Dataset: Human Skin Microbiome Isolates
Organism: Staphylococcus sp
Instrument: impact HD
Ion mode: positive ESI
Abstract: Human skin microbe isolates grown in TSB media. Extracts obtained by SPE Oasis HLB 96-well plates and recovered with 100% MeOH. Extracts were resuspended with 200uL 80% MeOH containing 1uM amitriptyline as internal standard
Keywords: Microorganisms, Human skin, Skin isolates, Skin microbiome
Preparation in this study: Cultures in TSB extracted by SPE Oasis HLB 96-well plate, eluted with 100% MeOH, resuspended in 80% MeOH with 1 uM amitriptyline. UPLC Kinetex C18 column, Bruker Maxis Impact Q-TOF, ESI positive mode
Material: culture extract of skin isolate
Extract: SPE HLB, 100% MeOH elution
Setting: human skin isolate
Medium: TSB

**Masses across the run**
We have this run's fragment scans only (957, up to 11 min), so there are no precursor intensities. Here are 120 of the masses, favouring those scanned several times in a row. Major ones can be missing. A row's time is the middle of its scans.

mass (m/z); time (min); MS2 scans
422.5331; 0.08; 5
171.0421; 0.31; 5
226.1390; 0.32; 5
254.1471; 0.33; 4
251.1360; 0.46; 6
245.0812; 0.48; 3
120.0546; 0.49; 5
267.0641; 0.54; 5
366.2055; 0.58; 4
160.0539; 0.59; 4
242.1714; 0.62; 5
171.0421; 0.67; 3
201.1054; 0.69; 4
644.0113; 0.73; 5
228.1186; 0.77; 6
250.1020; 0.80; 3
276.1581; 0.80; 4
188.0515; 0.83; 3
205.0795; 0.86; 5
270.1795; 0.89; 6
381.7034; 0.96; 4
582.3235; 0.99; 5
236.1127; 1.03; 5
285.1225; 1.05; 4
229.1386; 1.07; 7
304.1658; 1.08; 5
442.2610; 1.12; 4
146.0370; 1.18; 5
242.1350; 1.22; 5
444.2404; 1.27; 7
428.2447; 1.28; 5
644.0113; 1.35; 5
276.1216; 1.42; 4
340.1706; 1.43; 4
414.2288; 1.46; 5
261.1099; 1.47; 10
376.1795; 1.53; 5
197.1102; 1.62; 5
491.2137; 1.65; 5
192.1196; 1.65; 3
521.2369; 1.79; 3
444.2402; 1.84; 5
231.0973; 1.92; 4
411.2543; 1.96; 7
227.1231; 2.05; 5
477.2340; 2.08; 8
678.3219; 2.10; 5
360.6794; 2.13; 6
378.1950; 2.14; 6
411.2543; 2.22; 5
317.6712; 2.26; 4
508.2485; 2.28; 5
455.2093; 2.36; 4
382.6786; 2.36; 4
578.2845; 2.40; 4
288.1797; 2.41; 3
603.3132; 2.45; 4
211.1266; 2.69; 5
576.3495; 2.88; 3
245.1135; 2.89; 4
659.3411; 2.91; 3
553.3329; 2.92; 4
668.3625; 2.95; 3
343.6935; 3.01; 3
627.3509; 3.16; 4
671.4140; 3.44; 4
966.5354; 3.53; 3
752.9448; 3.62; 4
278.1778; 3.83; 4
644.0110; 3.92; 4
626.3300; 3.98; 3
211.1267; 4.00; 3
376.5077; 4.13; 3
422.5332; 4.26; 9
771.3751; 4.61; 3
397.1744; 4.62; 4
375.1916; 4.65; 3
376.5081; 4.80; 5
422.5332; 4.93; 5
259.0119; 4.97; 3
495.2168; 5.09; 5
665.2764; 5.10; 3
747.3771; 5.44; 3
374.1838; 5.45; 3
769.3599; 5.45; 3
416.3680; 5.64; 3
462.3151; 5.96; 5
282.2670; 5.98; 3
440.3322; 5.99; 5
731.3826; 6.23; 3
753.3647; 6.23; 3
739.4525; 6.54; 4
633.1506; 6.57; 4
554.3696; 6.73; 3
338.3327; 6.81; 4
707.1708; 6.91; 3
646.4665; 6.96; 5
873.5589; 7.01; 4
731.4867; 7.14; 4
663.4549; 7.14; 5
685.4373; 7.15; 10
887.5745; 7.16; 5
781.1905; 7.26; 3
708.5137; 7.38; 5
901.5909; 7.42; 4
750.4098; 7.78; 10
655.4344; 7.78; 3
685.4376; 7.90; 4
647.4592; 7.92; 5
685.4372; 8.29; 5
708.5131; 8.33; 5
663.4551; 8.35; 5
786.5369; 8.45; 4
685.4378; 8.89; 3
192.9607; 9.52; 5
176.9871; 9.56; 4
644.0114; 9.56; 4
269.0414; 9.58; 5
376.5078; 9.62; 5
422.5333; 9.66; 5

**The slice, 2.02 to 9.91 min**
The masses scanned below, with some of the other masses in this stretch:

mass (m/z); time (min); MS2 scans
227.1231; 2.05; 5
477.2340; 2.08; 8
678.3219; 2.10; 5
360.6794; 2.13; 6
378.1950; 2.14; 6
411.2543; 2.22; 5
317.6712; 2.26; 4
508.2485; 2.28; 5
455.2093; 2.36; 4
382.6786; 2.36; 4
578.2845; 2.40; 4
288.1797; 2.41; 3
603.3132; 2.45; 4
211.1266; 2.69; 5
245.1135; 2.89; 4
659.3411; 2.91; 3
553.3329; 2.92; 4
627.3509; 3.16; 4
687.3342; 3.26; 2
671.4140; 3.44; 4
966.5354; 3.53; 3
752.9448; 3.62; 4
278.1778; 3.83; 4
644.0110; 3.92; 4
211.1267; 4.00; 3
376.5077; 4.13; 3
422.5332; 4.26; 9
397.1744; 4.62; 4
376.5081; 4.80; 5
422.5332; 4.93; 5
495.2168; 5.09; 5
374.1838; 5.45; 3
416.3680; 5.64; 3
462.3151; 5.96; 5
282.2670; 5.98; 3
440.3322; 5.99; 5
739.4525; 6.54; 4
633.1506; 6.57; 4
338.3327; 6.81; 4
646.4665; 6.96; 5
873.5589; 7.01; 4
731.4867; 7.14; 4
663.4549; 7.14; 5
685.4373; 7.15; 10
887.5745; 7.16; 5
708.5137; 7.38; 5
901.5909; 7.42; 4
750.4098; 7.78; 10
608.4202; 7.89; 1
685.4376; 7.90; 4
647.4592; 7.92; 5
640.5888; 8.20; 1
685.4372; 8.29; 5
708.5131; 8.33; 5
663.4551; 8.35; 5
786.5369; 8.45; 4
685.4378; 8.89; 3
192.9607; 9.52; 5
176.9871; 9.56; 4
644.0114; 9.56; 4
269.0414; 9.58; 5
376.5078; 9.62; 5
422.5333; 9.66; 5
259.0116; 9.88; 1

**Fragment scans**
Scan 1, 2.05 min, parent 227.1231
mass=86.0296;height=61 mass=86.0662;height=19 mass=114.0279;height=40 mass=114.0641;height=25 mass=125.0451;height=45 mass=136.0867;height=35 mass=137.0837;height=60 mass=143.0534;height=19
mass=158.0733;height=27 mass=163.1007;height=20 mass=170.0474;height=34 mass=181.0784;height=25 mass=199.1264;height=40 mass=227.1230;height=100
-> No formula scored well. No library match.

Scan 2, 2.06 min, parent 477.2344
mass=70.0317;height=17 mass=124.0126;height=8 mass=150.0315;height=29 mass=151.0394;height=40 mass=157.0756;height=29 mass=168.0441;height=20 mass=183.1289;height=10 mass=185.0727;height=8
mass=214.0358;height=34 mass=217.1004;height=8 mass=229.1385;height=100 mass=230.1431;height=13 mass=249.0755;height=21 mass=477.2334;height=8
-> Small ions: 157.0756 C10H9N2+. No formula scored well. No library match.

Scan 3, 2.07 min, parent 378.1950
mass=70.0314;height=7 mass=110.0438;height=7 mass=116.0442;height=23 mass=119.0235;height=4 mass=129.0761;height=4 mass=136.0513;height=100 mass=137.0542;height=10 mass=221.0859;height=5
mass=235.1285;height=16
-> Probably not a sample metabolite as such: magnesium adduct ion, MgC11H31N4O7Na+.

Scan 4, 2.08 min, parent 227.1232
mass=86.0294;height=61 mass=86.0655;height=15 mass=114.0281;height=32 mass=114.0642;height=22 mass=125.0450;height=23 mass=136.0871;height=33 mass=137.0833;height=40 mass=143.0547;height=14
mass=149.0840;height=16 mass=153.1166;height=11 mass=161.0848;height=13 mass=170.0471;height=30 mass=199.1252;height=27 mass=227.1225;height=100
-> No formula scored well. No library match.

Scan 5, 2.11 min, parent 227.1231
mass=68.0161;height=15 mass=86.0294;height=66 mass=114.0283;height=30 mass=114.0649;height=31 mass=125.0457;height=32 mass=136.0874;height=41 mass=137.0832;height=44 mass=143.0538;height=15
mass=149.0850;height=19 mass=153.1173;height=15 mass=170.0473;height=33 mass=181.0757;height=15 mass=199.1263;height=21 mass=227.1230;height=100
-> No formula scored well. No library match.

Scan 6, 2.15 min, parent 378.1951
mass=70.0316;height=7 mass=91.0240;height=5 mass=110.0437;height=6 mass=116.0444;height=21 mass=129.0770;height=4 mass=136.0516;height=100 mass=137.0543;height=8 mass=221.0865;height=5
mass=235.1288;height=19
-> Probably not a sample metabolite as such: magnesium adduct ion, MgC11H31N4O7Na+.

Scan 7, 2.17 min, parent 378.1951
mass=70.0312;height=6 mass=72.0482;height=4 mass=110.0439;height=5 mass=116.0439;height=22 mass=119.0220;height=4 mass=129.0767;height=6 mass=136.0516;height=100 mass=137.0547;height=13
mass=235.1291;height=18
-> Probably not a sample metabolite as such: magnesium adduct ion, MgC11H31N4O7Na+.

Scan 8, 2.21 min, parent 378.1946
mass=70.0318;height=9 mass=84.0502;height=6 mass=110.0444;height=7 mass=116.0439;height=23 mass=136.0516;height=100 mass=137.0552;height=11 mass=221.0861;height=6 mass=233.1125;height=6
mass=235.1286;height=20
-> Probably not a sample metabolite as such: magnesium adduct ion, MgC11H31N4O7Na+.

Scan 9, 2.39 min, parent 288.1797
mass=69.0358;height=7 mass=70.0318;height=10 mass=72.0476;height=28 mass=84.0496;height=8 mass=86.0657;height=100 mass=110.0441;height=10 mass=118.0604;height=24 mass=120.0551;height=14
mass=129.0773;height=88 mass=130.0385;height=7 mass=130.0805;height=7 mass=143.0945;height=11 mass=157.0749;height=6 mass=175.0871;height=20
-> Probably not a sample metabolite as such: magnesium adduct ion, MgC13H28O5+.

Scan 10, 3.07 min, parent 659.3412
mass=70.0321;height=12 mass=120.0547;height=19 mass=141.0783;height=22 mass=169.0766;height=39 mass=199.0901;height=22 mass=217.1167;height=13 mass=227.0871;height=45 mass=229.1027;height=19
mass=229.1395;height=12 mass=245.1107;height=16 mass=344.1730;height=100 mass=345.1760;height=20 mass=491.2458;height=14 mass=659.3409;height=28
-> Ion formula probably C32H47N6O9+. This spectrum alone may not be enough to confirm it.
Structure candidates for C32H46N6O9 [M+H]+, most likely first: CC(N)C(=O)N1CCCC1C(=O)NC(Cc1ccccc1)C(=O)N1CCCC1C(=O)NC(CCC(=O)O)C(=O)NC(C(=O)O)C(C)C (in silico) (17%) | not listed (83%)
Annotated peaks: 120.0547 = C6H6N3+ | 169.0766 = C11H9N2+ | 227.0871 = C6H15N2O7+ | 229.1027 = C6H17N2O7+ | 344.1730 = C19H24N2O4+• | 491.2458 = C19H35N6O9+ | 659.3409 = precursor

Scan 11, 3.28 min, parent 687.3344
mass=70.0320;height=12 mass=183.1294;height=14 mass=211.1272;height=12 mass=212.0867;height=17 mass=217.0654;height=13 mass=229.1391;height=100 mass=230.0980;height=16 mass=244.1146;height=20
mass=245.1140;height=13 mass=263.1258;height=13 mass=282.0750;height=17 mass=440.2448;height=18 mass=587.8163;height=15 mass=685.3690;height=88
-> No formula scored well. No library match.

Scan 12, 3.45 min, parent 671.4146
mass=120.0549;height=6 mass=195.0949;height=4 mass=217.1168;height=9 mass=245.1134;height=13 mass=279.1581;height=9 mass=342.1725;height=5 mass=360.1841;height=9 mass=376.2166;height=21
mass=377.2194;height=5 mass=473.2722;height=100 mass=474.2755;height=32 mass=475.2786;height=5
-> Ion formula probably C35H55N6O7+. This spectrum alone may not be enough to confirm it.
Annotated peaks: 120.0549 = C6H6N3+ | 245.1134 = C10H17N2O5+ | 473.2722 = C20H37N6O7+

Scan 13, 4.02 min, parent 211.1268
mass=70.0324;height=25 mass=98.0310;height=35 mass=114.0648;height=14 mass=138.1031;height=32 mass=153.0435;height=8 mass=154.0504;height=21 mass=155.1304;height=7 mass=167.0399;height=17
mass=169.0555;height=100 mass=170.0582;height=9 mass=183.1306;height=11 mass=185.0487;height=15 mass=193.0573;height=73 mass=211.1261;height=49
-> Mass differences fit CO to 183.1306. No formula scored well. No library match.

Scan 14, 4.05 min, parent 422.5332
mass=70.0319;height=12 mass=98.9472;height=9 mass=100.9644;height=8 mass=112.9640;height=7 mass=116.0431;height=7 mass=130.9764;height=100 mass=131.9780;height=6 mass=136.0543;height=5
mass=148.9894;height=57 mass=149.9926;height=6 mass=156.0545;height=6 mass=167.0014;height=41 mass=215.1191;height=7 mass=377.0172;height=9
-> Likely inorganic or metal-containing ion.

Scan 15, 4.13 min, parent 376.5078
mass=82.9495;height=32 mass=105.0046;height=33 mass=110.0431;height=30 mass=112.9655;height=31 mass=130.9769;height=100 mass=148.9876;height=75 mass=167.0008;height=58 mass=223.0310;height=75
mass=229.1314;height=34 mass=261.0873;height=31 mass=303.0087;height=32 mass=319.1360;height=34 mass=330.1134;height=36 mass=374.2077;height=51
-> Likely inorganic or metal-containing ion. A better scan would help confirm this.

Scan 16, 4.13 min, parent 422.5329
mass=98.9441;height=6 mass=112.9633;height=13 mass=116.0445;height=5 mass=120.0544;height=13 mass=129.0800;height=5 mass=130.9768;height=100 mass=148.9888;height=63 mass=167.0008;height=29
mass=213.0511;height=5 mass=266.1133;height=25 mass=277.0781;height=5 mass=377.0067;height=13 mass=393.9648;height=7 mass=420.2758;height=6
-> Likely inorganic or metal-containing ion.

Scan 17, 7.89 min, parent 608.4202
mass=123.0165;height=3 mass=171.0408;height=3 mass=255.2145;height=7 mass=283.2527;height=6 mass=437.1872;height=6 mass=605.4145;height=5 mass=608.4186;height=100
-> Ion formula probably C31H64NO6P2+. A better scan would help confirm this.

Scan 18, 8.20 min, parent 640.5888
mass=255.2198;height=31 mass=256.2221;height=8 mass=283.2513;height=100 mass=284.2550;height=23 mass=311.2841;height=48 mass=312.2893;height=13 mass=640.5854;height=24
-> Ion formula probably C39H78NO5+.

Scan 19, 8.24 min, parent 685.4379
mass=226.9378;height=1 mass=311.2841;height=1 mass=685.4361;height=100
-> Tentatively Tris(2,4-di-tert-butylphenyl)phosphate, CC(C)(C)c1ccc(OP(=O)(Oc2ccc(C(C)(C)C)cc2C(C)(C)C)Oc2ccc(C(C)(C)C)cc2C(C)(C)C)c(C(C)(C)C)c1 (C42H63O4P, [M+Na]+). Class: Organic phosphoric acids and derivatives. Another ion of the same compound would help confirm this.

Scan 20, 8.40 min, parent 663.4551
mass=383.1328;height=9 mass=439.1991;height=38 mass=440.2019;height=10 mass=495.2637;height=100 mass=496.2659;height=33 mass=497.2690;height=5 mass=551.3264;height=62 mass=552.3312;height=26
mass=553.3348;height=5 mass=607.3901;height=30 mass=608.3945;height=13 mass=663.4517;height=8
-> Comes out with scan 19, and together they fit one molecule, C42H63O4P, as [M+Na]+ there and [M+H]+ here. So this ion is probably C42H64O4P+.

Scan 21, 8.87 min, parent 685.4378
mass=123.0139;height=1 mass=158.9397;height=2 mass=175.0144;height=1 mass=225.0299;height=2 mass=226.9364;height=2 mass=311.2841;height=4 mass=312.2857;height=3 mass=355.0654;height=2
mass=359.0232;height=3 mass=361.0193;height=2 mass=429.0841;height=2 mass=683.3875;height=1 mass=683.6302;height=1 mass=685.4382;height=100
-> Ion formula C42H63NaO4P+; adduct and structure open. Another ion of the same compound would help confirm this.

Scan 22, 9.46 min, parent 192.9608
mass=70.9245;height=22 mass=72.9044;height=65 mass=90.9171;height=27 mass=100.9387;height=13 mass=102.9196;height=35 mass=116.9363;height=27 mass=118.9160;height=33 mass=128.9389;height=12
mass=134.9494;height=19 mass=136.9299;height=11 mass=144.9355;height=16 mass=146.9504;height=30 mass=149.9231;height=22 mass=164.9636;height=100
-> Likely inorganic or metal-containing ion.

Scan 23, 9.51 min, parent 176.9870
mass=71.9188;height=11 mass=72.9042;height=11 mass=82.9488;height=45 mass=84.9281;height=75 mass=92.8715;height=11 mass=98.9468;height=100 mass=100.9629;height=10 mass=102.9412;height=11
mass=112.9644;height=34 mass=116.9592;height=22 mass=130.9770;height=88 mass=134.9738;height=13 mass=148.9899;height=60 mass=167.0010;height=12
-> Likely inorganic or metal-containing ion.

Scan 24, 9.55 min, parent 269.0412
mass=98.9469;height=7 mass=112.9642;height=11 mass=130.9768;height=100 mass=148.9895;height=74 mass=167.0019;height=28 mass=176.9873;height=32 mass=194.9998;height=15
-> Likely inorganic or metal-containing ion.

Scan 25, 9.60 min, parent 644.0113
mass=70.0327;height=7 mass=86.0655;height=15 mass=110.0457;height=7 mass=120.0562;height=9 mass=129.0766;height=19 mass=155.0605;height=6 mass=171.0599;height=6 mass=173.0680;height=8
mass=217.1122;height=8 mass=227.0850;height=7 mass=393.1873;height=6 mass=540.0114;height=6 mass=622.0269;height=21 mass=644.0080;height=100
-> Likely inorganic or metal-containing ion. A better scan would help confirm this.

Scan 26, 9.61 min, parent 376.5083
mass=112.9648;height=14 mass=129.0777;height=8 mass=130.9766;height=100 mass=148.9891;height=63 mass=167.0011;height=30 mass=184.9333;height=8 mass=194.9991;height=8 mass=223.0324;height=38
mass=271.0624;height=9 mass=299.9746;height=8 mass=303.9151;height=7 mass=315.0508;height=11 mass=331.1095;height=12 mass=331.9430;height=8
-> Likely inorganic or metal-containing ion. A better scan would help confirm this.

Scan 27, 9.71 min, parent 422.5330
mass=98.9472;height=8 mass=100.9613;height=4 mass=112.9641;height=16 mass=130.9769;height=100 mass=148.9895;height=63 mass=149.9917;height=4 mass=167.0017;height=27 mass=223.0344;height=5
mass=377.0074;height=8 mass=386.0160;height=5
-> Likely inorganic or metal-containing ion.

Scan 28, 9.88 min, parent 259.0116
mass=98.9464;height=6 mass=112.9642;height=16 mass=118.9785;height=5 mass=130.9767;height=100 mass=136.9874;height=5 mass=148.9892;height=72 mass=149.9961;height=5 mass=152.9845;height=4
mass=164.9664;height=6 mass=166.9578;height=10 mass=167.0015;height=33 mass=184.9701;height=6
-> Likely inorganic or metal-containing ion. A better scan would help confirm this.

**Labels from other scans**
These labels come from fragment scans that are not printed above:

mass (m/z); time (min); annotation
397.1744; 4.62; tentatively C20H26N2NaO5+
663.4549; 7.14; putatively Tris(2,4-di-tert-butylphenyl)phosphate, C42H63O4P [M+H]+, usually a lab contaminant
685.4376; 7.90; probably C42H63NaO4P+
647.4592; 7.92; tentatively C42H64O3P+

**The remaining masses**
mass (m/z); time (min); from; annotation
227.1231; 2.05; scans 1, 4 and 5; unlabelled
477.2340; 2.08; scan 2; unlabelled
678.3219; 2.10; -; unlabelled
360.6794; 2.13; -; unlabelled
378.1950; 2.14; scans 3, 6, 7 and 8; probably a magnesium adduct ion
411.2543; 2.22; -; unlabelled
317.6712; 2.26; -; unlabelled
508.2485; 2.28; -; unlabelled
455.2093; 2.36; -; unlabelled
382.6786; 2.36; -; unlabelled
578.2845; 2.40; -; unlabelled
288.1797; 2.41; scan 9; probably a magnesium adduct ion
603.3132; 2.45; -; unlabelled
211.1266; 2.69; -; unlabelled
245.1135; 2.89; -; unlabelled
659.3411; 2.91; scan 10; tentatively C32H47N6O9+
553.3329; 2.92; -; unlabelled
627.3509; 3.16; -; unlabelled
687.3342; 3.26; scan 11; unlabelled
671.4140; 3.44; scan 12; tentatively C35H55N6O7+
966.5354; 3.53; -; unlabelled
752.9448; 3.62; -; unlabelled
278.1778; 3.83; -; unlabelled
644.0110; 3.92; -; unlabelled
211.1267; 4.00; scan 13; unlabelled
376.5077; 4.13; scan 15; probably an inorganic or metal-containing ion
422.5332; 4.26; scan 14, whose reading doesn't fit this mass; unlabelled
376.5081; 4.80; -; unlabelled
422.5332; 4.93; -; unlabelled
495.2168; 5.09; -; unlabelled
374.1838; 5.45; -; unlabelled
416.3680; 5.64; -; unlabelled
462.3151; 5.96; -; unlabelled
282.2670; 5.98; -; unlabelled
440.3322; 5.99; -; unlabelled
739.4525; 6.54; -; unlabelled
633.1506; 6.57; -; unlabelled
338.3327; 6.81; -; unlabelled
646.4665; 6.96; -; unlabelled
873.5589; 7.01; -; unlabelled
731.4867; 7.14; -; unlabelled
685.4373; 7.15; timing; probably [M+Na]+ of the molecule that gives 663.4549 (putatively Tris(2,4-di-tert-butylphenyl)phosphate), usually a lab contaminant
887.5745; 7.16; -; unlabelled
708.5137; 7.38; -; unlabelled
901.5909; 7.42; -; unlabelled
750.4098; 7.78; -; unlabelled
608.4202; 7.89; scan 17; tentatively C31H64NO6P2+
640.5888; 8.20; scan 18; tentatively C39H78NO5+
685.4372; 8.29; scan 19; tentatively Tris(2,4-di-tert-butylphenyl)phosphate, C42H63O4P [M+Na]+, usually a lab contaminant
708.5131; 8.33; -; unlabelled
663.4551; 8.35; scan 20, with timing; probably [M+H]+ of the molecule that gives 685.4372 (tentatively Tris(2,4-di-tert-butylphenyl)phosphate), usually a lab contaminant
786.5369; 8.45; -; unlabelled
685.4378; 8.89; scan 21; probably C42H63NaO4P+
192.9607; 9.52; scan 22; probably an inorganic or metal-containing ion
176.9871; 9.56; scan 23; probably an inorganic or metal-containing ion
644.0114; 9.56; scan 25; probably an inorganic or metal-containing ion
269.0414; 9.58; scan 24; probably an inorganic or metal-containing ion
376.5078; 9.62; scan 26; probably an inorganic or metal-containing ion
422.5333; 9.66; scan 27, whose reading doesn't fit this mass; unlabelled
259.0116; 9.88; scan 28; probably an inorganic or metal-containing ion

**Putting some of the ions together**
- At 7.14 min, 2 masses probably come from one molecule, putatively Tris(2,4-di-tert-butylphenyl)phosphate (C42H63O4P), usually a lab contaminant: 663.4549 [M+H]+ and 685.4373 [M+Na]+.
- At 8.29 min, 2 masses probably come from one molecule, tentatively Tris(2,4-di-tert-butylphenyl)phosphate (C42H63O4P), usually a lab contaminant: 685.4372 [M+Na]+ and 663.4551 [M+H]+.